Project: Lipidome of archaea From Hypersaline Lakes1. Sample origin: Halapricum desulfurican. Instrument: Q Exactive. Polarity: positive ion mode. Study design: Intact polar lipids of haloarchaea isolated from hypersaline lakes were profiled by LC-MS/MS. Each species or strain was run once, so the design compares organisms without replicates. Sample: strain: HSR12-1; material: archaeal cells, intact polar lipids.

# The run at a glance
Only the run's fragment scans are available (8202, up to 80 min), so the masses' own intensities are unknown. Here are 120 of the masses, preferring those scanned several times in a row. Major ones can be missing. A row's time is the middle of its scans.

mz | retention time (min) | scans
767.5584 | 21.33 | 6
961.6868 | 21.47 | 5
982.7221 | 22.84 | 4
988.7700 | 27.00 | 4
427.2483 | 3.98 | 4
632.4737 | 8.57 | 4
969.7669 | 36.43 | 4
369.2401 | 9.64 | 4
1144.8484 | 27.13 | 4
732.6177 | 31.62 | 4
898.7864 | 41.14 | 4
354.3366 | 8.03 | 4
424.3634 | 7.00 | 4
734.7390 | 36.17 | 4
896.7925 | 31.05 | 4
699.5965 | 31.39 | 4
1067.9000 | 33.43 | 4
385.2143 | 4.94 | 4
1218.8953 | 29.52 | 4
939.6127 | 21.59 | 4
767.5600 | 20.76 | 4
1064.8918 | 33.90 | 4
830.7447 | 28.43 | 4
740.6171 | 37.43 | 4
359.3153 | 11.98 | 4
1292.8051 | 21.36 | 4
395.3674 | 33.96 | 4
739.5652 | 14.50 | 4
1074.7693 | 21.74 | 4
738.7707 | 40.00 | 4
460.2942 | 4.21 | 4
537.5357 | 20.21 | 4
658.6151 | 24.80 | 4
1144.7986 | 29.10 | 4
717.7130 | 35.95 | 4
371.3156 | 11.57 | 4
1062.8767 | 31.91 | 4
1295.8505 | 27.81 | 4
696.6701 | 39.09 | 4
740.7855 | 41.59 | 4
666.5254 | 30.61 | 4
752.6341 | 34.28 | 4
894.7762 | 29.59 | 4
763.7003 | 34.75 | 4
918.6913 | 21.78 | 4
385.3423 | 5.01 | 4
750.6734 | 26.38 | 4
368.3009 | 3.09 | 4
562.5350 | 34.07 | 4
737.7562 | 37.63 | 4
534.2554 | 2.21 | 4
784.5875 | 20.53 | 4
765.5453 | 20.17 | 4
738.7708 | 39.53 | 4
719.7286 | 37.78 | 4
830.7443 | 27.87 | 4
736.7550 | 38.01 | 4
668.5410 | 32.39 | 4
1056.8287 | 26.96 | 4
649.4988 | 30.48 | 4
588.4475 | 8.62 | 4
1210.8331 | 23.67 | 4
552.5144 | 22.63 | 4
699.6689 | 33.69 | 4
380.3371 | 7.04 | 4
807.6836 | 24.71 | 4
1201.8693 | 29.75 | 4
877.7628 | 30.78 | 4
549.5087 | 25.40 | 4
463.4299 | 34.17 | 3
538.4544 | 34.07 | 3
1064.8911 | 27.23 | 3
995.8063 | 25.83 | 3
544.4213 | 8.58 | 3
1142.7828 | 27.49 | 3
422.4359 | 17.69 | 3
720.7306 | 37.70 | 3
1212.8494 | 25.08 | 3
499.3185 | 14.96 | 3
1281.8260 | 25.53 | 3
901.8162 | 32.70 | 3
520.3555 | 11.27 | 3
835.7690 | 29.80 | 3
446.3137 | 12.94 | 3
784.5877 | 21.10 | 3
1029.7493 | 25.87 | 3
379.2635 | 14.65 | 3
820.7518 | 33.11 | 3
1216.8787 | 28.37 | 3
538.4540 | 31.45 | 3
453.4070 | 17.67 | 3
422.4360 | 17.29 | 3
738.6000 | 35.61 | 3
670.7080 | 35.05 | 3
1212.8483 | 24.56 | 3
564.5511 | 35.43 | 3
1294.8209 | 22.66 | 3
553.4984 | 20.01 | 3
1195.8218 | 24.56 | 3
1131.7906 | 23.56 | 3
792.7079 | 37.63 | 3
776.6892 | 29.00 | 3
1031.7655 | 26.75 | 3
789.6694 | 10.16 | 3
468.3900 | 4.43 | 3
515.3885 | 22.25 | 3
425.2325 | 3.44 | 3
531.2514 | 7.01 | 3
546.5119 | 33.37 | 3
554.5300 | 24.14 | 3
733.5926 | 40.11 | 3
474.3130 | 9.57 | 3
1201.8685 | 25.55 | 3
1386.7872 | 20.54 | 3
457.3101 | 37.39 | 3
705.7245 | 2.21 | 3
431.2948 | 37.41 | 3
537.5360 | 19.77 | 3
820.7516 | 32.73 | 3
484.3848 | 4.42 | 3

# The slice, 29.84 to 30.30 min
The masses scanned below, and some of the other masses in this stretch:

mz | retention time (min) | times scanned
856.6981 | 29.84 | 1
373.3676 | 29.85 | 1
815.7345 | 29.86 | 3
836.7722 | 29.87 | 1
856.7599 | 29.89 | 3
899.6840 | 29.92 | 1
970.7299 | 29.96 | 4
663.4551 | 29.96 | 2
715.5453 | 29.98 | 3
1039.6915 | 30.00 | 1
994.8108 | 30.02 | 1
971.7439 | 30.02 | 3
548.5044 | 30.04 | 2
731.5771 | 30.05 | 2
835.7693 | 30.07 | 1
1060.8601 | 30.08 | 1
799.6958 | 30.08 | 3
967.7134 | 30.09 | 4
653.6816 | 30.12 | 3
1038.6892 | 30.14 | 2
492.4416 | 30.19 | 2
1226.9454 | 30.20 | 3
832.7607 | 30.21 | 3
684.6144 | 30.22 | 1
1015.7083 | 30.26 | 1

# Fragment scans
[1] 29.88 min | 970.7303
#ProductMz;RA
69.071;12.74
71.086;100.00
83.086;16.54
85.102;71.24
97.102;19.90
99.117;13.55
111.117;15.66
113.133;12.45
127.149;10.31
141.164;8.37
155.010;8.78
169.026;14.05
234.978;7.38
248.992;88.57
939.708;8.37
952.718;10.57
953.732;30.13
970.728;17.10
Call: Fragments with one fitting formula: 127.149 C9H19+, 113.133 C8H17+, 111.117 C8H15+, 99.117 C7H15+, 97.102 C7H13+, 85.102 C6H13+, 83.086 C6H11+. No formula scored well. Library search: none.

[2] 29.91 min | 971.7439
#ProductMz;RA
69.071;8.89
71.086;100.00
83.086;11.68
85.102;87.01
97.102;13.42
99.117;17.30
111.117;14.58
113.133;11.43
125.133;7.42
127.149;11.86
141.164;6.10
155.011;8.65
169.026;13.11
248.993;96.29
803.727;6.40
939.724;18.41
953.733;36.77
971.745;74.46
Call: Fragments with one fitting formula: 169.026 C6H5N2O4+, 141.164 C10H21+, 127.149 C9H19+, 125.133 C9H17+, 113.133 C8H17+, 111.117 C8H15+, 99.117 C7H15+, 97.102 C7H13+, 85.102 C6H13+, 83.086 C6H11+. No formula scored well. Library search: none.

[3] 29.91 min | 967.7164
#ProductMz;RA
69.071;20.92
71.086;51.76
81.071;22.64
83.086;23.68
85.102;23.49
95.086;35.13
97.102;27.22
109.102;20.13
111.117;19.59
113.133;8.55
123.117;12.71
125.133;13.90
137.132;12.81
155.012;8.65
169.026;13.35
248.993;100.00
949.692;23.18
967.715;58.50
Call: Fragments with one fitting formula: 123.117 C9H15+, 113.133 C8H17+, 111.117 C8H15+, 109.102 C8H13+, 97.102 C7H13+, 95.086 C7H11+, 85.102 C6H13+, 83.086 C6H11+, 81.071 C6H9+, 71.086 C5H11+, 69.071 C5H9+. No formula scored well. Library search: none.

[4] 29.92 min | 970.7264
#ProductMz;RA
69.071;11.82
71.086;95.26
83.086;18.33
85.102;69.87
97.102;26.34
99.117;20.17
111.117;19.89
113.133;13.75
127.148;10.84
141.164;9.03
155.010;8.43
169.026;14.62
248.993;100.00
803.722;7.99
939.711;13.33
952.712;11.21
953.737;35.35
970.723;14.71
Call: Fragments with one fitting formula: 127.148 C9H19+, 113.133 C8H17+, 99.117 C7H15+, 97.102 C7H13+, 85.102 C6H13+, 83.086 C6H11+, 71.086 C5H11+, 69.071 C5H9+. No formula scored well. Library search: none.

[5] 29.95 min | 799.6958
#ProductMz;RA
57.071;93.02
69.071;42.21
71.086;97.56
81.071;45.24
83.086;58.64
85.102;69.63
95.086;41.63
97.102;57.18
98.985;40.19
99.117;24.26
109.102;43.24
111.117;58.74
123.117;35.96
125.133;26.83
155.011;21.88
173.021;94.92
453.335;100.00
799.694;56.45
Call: Fragments with one fitting formula: 125.133 C9H17+, 123.117 C9H15+, 111.117 C8H15+, 109.102 C8H13+, 99.117 C7H15+, 97.102 C7H13+, 95.086 C7H11+, 85.102 C6H13+, 83.086 C6H11+, 81.071 C6H9+, 71.086 C5H11+, 69.071 C5H9+. No formula scored well. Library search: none.

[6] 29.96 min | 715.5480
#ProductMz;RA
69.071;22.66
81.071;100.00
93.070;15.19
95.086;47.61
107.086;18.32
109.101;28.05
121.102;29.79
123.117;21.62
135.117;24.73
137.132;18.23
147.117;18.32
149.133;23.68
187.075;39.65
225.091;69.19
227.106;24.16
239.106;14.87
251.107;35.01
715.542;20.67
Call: Tentative composition C51H71O2+. Confidence 0.63.
Peak assignments: 715.542: precursor; 251.107: C17H15O2+; 225.091: C15H13O2+; 187.075: C12H11O2+; 149.133: C11H17+; 147.117: C11H15+; 137.132: C10H17+; 135.117: C10H15+; 123.117: C9H15+; 121.102: C9H13+; 109.101: C8H13+; 107.086: C8H11+; 95.086: C7H11+; 93.070: C7H9+; 81.071: C6H9+; 69.071: C5H9+

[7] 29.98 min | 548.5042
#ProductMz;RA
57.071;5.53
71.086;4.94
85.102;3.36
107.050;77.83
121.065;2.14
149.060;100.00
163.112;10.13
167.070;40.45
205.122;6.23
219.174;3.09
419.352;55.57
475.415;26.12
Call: [M+NH4]+ of C35H62O3; probably Irganox 1076, CCCCCCCCCCCCCCCCCCOC(=O)CCc1cc(C(C)(C)C)c(O)c(C(C)(C)C)c1 or a near isomer. Confidence 0.73. Likely class: Fatty Acyls.
Peak assignments: 205.122: C13H17O2+; 167.070: C9H11O3+; 163.112: C11H15O+; 149.060: C9H9O2+; 107.050: C7H7O+; 71.086: C5H11+; 57.071: C4H9+

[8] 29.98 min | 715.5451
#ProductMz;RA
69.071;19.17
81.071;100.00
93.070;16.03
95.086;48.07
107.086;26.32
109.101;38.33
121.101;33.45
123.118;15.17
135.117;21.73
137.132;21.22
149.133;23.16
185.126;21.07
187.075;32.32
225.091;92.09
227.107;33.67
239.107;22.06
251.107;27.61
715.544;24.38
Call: Tentative composition C51H71O2+. Confidence 0.63.
Peak assignments: 715.544: precursor; 251.107: C17H15O2+; 239.107: C16H15O2+; 187.075: C12H11O2+; 149.133: C11H17+; 137.132: C10H17+; 135.117: C10H15+; 123.118: C9H15+; 121.101: C9H13+; 109.101: C8H13+; 107.086: C8H11+; 95.086: C7H11+; 93.070: C7H9+; 81.071: C6H9+; 69.071: C5H9+

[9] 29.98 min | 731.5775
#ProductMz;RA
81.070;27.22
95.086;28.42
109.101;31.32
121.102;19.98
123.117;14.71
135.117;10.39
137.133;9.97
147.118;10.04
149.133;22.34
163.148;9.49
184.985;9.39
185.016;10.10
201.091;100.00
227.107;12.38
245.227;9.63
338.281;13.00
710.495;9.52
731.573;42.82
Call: Tentative composition C52H75O2+. Confidence 0.58. Likely class: Prenol lipids.
Peak assignments: 731.573: precursor; 245.227: C18H29+; 201.091: C13H13O2+; 163.148: C12H19+; 149.133: C11H17+; 147.118: C11H15+; 137.133: C10H17+; 135.117: C10H15+; 123.117: C9H15+; 121.102: C9H13+; 109.101: C8H13+; 95.086: C7H11+; 81.070: C6H9+

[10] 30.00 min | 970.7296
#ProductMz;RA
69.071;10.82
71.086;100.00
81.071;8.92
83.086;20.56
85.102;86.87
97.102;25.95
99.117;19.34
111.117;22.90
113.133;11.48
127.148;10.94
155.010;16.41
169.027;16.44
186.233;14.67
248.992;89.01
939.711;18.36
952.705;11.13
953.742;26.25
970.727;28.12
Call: Fragments with one fitting formula: 127.148 C9H19+, 113.133 C8H17+, 111.117 C8H15+, 99.117 C7H15+, 97.102 C7H13+, 85.102 C6H13+, 83.086 C6H11+, 81.071 C6H9+, 71.086 C5H11+, 69.071 C5H9+. No formula scored well. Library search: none.

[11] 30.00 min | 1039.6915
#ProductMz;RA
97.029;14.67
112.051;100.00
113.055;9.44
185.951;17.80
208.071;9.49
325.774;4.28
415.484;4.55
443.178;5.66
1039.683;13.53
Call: Tentative composition C52H102N3O13P2+. The selected precursor is its M+1 isotope peak. Confidence 0.82.

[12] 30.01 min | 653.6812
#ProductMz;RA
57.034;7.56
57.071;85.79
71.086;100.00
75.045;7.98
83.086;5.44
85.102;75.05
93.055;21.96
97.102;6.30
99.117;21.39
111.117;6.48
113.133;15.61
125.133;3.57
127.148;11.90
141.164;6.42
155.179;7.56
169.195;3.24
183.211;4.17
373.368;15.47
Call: [M+H]+ of C43H88O3; a weak lead is Archaeol, CC(C)CCCC(C)CCCC(C)CCCC(C)CCOCC(CO)OCCC(C)CCCC(C)CCCC(C)CCCC(C)C or something close to it. Confidence 0.52. Likely class: Prenol lipids.
Peak assignments: 183.211: C13H27+; 155.179: C11H23+; 141.164: C10H21+; 127.148: C9H19+; 113.133: C8H17+; 111.117: C8H15+; 99.117: C7H15+; 97.102: C7H13+; 93.055: C3H9O3+; 85.102: C6H13+; 83.086: C6H11+; 75.045: C3H7O2+; 71.086: C5H11+; 57.071: C4H9+; 57.034: C3H5O+
Structure candidates for C43H88O3 [M+H]+, most likely first: Archaeol, CC(C)CCCC(C)CCCC(C)CCCC(C)CCOCC(CO)OCCC(C)CCCC(C)CCCC(C)CCCC(C)C: 0.33; 1,3-bis(3,7,11,15-tetramethylhexadecoxy)propan-2-ol, CC(C)CCCC(C)CCCC(C)CCCC(C)CCOCC(O)COCCC(C)CCCC(C)CCCC(C)CCCC(C)C: 0.07; not listed: 0.60

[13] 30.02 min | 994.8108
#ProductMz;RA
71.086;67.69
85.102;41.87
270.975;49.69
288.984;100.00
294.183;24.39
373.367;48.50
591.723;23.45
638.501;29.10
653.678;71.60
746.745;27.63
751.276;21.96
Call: Fragments with one fitting formula: 85.102 C6H13+, 71.086 C5H11+. No formula scored well. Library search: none.

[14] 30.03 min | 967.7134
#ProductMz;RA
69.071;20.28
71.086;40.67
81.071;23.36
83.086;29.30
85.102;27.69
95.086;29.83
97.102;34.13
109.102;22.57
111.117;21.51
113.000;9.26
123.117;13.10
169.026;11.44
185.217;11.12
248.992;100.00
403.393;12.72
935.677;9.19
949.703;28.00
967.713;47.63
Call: Fragments with one fitting formula: 123.117 C9H15+, 111.117 C8H15+, 109.102 C8H13+, 97.102 C7H13+, 95.086 C7H11+, 85.102 C6H13+, 83.086 C6H11+, 81.071 C6H9+, 69.071 C5H9+. No formula scored well. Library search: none.

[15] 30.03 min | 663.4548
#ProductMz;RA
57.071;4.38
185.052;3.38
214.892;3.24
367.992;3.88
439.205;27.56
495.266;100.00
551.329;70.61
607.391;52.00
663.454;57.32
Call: [M+H]+ of C42H63O4P, probably Tris(2,4-di-tert-butylphenyl)phosphate, CC(C)(C)c1ccc(OP(=O)(Oc2ccc(C(C)(C)C)cc2C(C)(C)C)Oc2ccc(C(C)(C)C)cc2C(C)(C)C)c(C(C)(C)C)c1.

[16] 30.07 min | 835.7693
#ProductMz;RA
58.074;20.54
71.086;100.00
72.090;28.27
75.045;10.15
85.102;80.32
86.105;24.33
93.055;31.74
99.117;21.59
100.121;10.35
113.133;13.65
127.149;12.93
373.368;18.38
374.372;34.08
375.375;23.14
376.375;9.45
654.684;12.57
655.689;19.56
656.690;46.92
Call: Fragments with one fitting formula: 127.149 C9H19+, 113.133 C8H17+, 99.117 C7H15+, 93.055 C3H9O3+, 85.102 C6H13+, 75.045 C3H7O2+, 71.086 C5H11+. No formula scored well. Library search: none.

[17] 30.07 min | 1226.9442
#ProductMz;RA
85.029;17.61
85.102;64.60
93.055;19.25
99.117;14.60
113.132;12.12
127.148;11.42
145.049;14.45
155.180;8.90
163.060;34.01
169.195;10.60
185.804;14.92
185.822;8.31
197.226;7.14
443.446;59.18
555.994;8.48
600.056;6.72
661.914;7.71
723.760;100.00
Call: Fragments with one fitting formula: 155.180 C11H23+, 99.117 C7H15+, 93.055 C3H9O3+, 85.102 C6H13+, 85.029 C4H5O2+. No formula scored well. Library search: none.

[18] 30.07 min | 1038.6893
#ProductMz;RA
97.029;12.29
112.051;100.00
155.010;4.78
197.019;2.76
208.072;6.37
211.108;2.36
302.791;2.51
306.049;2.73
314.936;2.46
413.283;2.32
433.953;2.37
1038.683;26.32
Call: [M+H]+ of C52H101N3O13P2; a weak lead is CDP-2,3-bis-O-(phytanyl)-glycerol, CC(C)CCCC(C)CCCC(C)CCCC(C)CCOCC(COP(=O)(O)OP(=O)(O)OCC1OC(n2ccc(N)nc2=O)C(O)C1O)OCCC(C)CCCC(C)CCCC(C)CCCC(C)C or something close to it. Confidence 0.51.
Peak assignments: 1038.683: precursor; 208.072: C9H10N3O3+; 112.051: C4H6N3O+; 97.029: C5H5O2+
Structure candidates for C52H101N3O13P2 [M+H]+, most likely first: CDP-2,3-bis-O-(phytanyl)-glycerol, CC(C)CCCC(C)CCCC(C)CCCC(C)CCOCC(COP(=O)(O)OP(=O)(O)OCC1OC(n2ccc(N)nc2=O)C(O)C1O)OCCC(C)CCCC(C)CCCC(C)CCCC(C)C: 0.35; not listed: 0.65

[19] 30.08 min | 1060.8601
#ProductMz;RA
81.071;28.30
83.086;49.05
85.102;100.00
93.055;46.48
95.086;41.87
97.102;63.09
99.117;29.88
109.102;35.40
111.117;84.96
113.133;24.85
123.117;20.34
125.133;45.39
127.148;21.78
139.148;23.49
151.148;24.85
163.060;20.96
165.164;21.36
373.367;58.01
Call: Tentative composition C60H118NO13+. Confidence 0.56.
Peak assignments: 165.164: C12H21+; 163.060: C6H11O5+; 151.148: C11H19+; 139.148: C10H19+; 127.148: C9H19+; 125.133: C9H17+; 123.117: C9H15+; 113.133: C8H17+; 111.117: C8H15+; 109.102: C8H13+; 99.117: C7H15+; 97.102: C7H13+; 95.086: C7H11+; 93.055: C3H9O3+; 85.102: C6H13+; 83.086: C6H11+; 81.071: C6H9+

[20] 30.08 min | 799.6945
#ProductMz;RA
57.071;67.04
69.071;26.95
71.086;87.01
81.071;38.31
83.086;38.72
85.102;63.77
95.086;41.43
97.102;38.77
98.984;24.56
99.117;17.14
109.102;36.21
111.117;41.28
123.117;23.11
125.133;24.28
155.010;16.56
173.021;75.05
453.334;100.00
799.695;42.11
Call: Fragments with one fitting formula: 125.133 C9H17+, 123.117 C9H15+, 111.117 C8H15+, 109.102 C8H13+, 99.117 C7H15+, 97.102 C7H13+, 95.086 C7H11+, 85.102 C6H13+, 83.086 C6H11+, 81.071 C6H9+, 71.086 C5H11+. No formula scored well. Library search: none.

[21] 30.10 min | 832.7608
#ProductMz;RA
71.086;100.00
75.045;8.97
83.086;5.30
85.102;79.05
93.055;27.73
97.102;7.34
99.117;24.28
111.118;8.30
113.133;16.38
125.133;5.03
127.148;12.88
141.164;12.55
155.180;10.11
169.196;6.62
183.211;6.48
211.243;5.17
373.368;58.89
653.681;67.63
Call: [M+NH4]+ of C49H98O8; a weak lead is CC(C)CCCC(C)CCCC(C)CCCC(C)CCOCC(COC1OC(CO)C(O)C(O)C1O)OCCC(C)CCCC(C)CCCC(C)CCCC(C)C or something close to it. Confidence 0.52.
Peak assignments: 211.243: C15H31+; 183.211: C13H27+; 169.196: C12H25+; 155.180: C11H23+; 141.164: C10H21+; 127.148: C9H19+; 125.133: C9H17+; 113.133: C8H17+; 111.118: C8H15+; 99.117: C7H15+; 97.102: C7H13+; 93.055: C3H9O3+; 85.102: C6H13+; 83.086: C6H11+; 75.045: C3H7O2+; 71.086: C5H11+
Structure candidates for C49H98O8 [M+NH4]+, most likely first: CC(C)CCCC(C)CCCC(C)CCCC(C)CCOCC(COC1OC(CO)C(O)C(O)C1O)OCCC(C)CCCC(C)CCCC(C)CCCC(C)C: 0.35; CC(C)CCCC(C)CCCC(C)CCCC(C)CCOCC(COC1OC(C(O)CO)C(O)C1O)OCCC(C)CCCC(C)CCCC(C)CCCC(C)C: 0.19; CC(C)CCCC(C)CCCC(C)CCCC(C)CCOCC(COCCC(C)CCCC(C)CCCC(C)CCCC(C)C)OC1OC(CO)C(O)C(O)C1O: 0.09; not listed: 0.37

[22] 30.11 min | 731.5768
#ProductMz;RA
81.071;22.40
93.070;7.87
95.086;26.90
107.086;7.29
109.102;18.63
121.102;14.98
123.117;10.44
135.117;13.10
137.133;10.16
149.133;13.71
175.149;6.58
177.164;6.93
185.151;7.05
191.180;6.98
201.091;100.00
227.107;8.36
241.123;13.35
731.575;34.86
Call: Tentative composition C52H75O2+. Confidence 0.70.
Peak assignments: 731.575: precursor; 241.123: C16H17O2+; 227.107: C15H15O2+; 201.091: C13H13O2+; 191.180: C14H23+; 177.164: C13H21+; 175.149: C13H19+; 149.133: C11H17+; 137.133: C10H17+; 135.117: C10H15+; 123.117: C9H15+; 121.102: C9H13+; 109.102: C8H13+; 107.086: C8H11+; 95.086: C7H11+; 93.070: C7H9+; 81.071: C6H9+
Structure candidates for C52H74O2 [M+H]+, most likely first: Methylmenaquinone MMK-8, CC(C)=CCCC(C)=CCCC(C)=CCCC(C)=CCCC(C)=CCCC(C)=CCCC(C)=CCCC(C)=CCC1=C(C)C(=O)c2c(C)cccc2C1=O: 0.09; CC(C)=CCCC(C)=CCCC(C)=CCCC(C)=CCCC(C)=CCCC(C)=CCCC(C)=CCCC(C)=CCC1=CC(=O)c2c(C)ccc(C)c2C1=O: 0.09; not listed: 0.82

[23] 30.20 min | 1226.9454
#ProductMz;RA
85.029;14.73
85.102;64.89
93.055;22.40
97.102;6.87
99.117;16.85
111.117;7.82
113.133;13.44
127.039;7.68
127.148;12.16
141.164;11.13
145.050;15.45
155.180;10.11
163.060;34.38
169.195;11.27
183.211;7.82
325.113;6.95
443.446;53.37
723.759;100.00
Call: Fragments with one fitting formula: 169.195 C12H25+, 127.148 C9H19+, 127.039 C6H7O3+, 113.133 C8H17+, 111.117 C8H15+, 99.117 C7H15+, 97.102 C7H13+, 93.055 C3H9O3+, 85.102 C6H13+, 85.029 C4H5O2+. No formula scored well. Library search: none.

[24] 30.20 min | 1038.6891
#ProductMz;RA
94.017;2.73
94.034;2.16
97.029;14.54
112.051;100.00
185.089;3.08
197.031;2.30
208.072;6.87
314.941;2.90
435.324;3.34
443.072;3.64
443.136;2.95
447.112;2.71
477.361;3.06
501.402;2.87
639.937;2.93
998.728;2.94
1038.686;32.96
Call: [M+H]+ of C52H101N3O13P2; a weak lead is CDP-2,3-bis-O-(phytanyl)-glycerol, CC(C)CCCC(C)CCCC(C)CCCC(C)CCOCC(COP(=O)(O)OP(=O)(O)OCC1OC(n2ccc(N)nc2=O)C(O)C1O)OCCC(C)CCCC(C)CCCC(C)CCCC(C)C or something close to it. Confidence 0.51.
Peak assignments: 1038.686: precursor; 208.072: C9H10N3O3+; 112.051: C4H6N3O+; 97.029: C5H5O2+
Structure candidates for C52H101N3O13P2 [M+H]+, most likely first: CDP-2,3-bis-O-(phytanyl)-glycerol, CC(C)CCCC(C)CCCC(C)CCCC(C)CCOCC(COP(=O)(O)OP(=O)(O)OCC1OC(n2ccc(N)nc2=O)C(O)C1O)OCCC(C)CCCC(C)CCCC(C)CCCC(C)C: 0.35; not listed: 0.65

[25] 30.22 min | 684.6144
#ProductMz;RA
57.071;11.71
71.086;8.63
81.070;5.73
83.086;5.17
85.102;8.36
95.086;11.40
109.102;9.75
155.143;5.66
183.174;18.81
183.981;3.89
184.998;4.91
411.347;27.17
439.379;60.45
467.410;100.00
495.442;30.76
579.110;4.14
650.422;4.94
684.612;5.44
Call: Lipid: TG 38:0 (C41H78O6, [M+NH4]+).
Peak assignments: 684.612: precursor; 467.410: C29H55O4+; 439.379: C27H51O4+; 183.174: C12H23O+; 155.143: C10H19O+; 109.102: C8H13+; 95.086: C7H11+; 85.102: C6H13+; 83.086: C6H11+; 81.070: C6H9+; 71.086: C5H11+; 57.071: C4H9+

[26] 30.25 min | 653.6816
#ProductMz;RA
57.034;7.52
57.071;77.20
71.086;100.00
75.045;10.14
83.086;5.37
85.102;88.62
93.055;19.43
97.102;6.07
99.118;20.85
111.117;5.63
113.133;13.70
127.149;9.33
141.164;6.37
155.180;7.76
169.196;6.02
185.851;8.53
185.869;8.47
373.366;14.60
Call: [M+H]+ of C43H88O3; a weak lead is Archaeol, CC(C)CCCC(C)CCCC(C)CCCC(C)CCOCC(CO)OCCC(C)CCCC(C)CCCC(C)CCCC(C)C or something close to it. Confidence 0.52. Likely class: Prenol lipids.
Peak assignments: 169.196: C12H25+; 155.180: C11H23+; 141.164: C10H21+; 127.149: C9H19+; 113.133: C8H17+; 111.117: C8H15+; 99.118: C7H15+; 97.102: C7H13+; 93.055: C3H9O3+; 85.102: C6H13+; 83.086: C6H11+; 75.045: C3H7O2+; 71.086: C5H11+; 57.071: C4H9+; 57.034: C3H5O+
Structure candidates for C43H88O3 [M+H]+, most likely first: Archaeol, CC(C)CCCC(C)CCCC(C)CCCC(C)CCOCC(CO)OCCC(C)CCCC(C)CCCC(C)CCCC(C)C: 0.33; 1,3-bis(3,7,11,15-tetramethylhexadecoxy)propan-2-ol, CC(C)CCCC(C)CCCC(C)CCCC(C)CCOCC(O)COCCC(C)CCCC(C)CCCC(C)CCCC(C)C: 0.07; not listed: 0.60

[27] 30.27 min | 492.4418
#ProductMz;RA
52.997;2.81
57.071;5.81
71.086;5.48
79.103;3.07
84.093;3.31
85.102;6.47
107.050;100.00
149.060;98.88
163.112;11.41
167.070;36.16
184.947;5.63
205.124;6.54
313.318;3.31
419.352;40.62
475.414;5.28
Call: [M+NH4]+ of C31H54O3; a weak lead is octadecyl 3-(3-tert-butyl-4-hydroxyphenyl)propanoate, CCCCCCCCCCCCCCCCCCOC(=O)CCc1ccc(O)c(C(C)(C)C)c1 or something close to it. Confidence 0.52.
Peak assignments: 205.124: C13H17O2+; 167.070: C9H11O3+; 163.112: C11H15O+; 149.060: C9H9O2+; 107.050: C7H7O+; 85.102: C6H13+; 71.086: C5H11+; 57.071: C4H9+
Structure candidates for C31H54O3 [M+NH4]+, most likely first: octadecyl 3-(3-tert-butyl-4-hydroxyphenyl)propanoate, CCCCCCCCCCCCCCCCCCOC(=O)CCc1ccc(O)c(C(C)(C)C)c1: 0.41; tetradecyl 3-(3,5-ditert-butyl-4-hydroxyphenyl)propanoate, CCCCCCCCCCCCCCOC(=O)CCc1cc(C(C)(C)C)c(O)c(C(C)(C)C)c1: 0.04; not listed: 0.55

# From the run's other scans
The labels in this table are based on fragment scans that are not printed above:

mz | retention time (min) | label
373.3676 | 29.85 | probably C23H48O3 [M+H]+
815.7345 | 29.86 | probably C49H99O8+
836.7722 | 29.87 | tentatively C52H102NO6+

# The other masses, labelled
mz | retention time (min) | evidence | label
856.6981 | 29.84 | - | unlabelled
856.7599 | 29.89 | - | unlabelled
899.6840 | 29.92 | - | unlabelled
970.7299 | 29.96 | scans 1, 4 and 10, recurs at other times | unlabelled (perhaps background, or a peak's tail)
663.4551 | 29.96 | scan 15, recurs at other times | likely Tris(2,4-di-tert-butylphenyl)phosphate, C42H63O4P [M+H]+, usually a lab contaminant (perhaps background, or a peak's tail)
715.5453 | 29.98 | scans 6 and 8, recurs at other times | tentatively C51H71O2+ (perhaps background, or a peak's tail)
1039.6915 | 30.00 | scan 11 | perhaps an isotope peak of C52H102N3O13P2+
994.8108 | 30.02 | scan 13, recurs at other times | unlabelled (perhaps background, or a peak's tail)
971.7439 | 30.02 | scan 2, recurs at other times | unlabelled (perhaps background, or a peak's tail)
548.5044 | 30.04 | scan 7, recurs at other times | likely Irganox 1076 or an isomer, C35H62O3 [M+NH4]+, usually a lab contaminant (perhaps background, or a peak's tail)
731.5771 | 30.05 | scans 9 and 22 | tentatively C52H75O2+
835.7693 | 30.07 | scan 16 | unlabelled
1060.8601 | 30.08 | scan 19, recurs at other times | tentatively C60H118NO13+ (perhaps background, or a peak's tail)
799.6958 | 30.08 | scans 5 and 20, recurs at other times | unlabelled (perhaps background, or a peak's tail)
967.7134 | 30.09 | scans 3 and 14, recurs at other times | unlabelled (perhaps background, or a peak's tail)
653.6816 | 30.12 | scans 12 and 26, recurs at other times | tentatively Archaeol or an isomer, C43H88O3 [M+H]+ (perhaps background, or a peak's tail)
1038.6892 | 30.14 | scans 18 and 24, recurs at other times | tentatively CDP-2,3-bis-O-(phytanyl)-glycerol or an isomer, C52H101N3O13P2 [M+H]+ (perhaps background, or a peak's tail)
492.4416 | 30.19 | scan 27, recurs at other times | tentatively octadecyl 3-(3-tert-butyl-4-hydroxyphenyl)propanoate or an isomer, C31H54O3 [M+NH4]+, usually a lab contaminant (perhaps background, or a peak's tail)
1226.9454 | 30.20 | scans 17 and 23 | unlabelled
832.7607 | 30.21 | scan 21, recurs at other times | tentatively CC(C)CCCC(C)CCCC(C)CCCC(C)CCOCC(COC1OC(CO)C(O)C(O)C1O)OCCC(C)CCCC(C)CCCC(C)CCCC(C)C or an isomer, C49H98O8 [M+NH4]+ (perhaps background, or a peak's tail)
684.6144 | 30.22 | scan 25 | TG 38:0, C41H78O6 [M+NH4]+
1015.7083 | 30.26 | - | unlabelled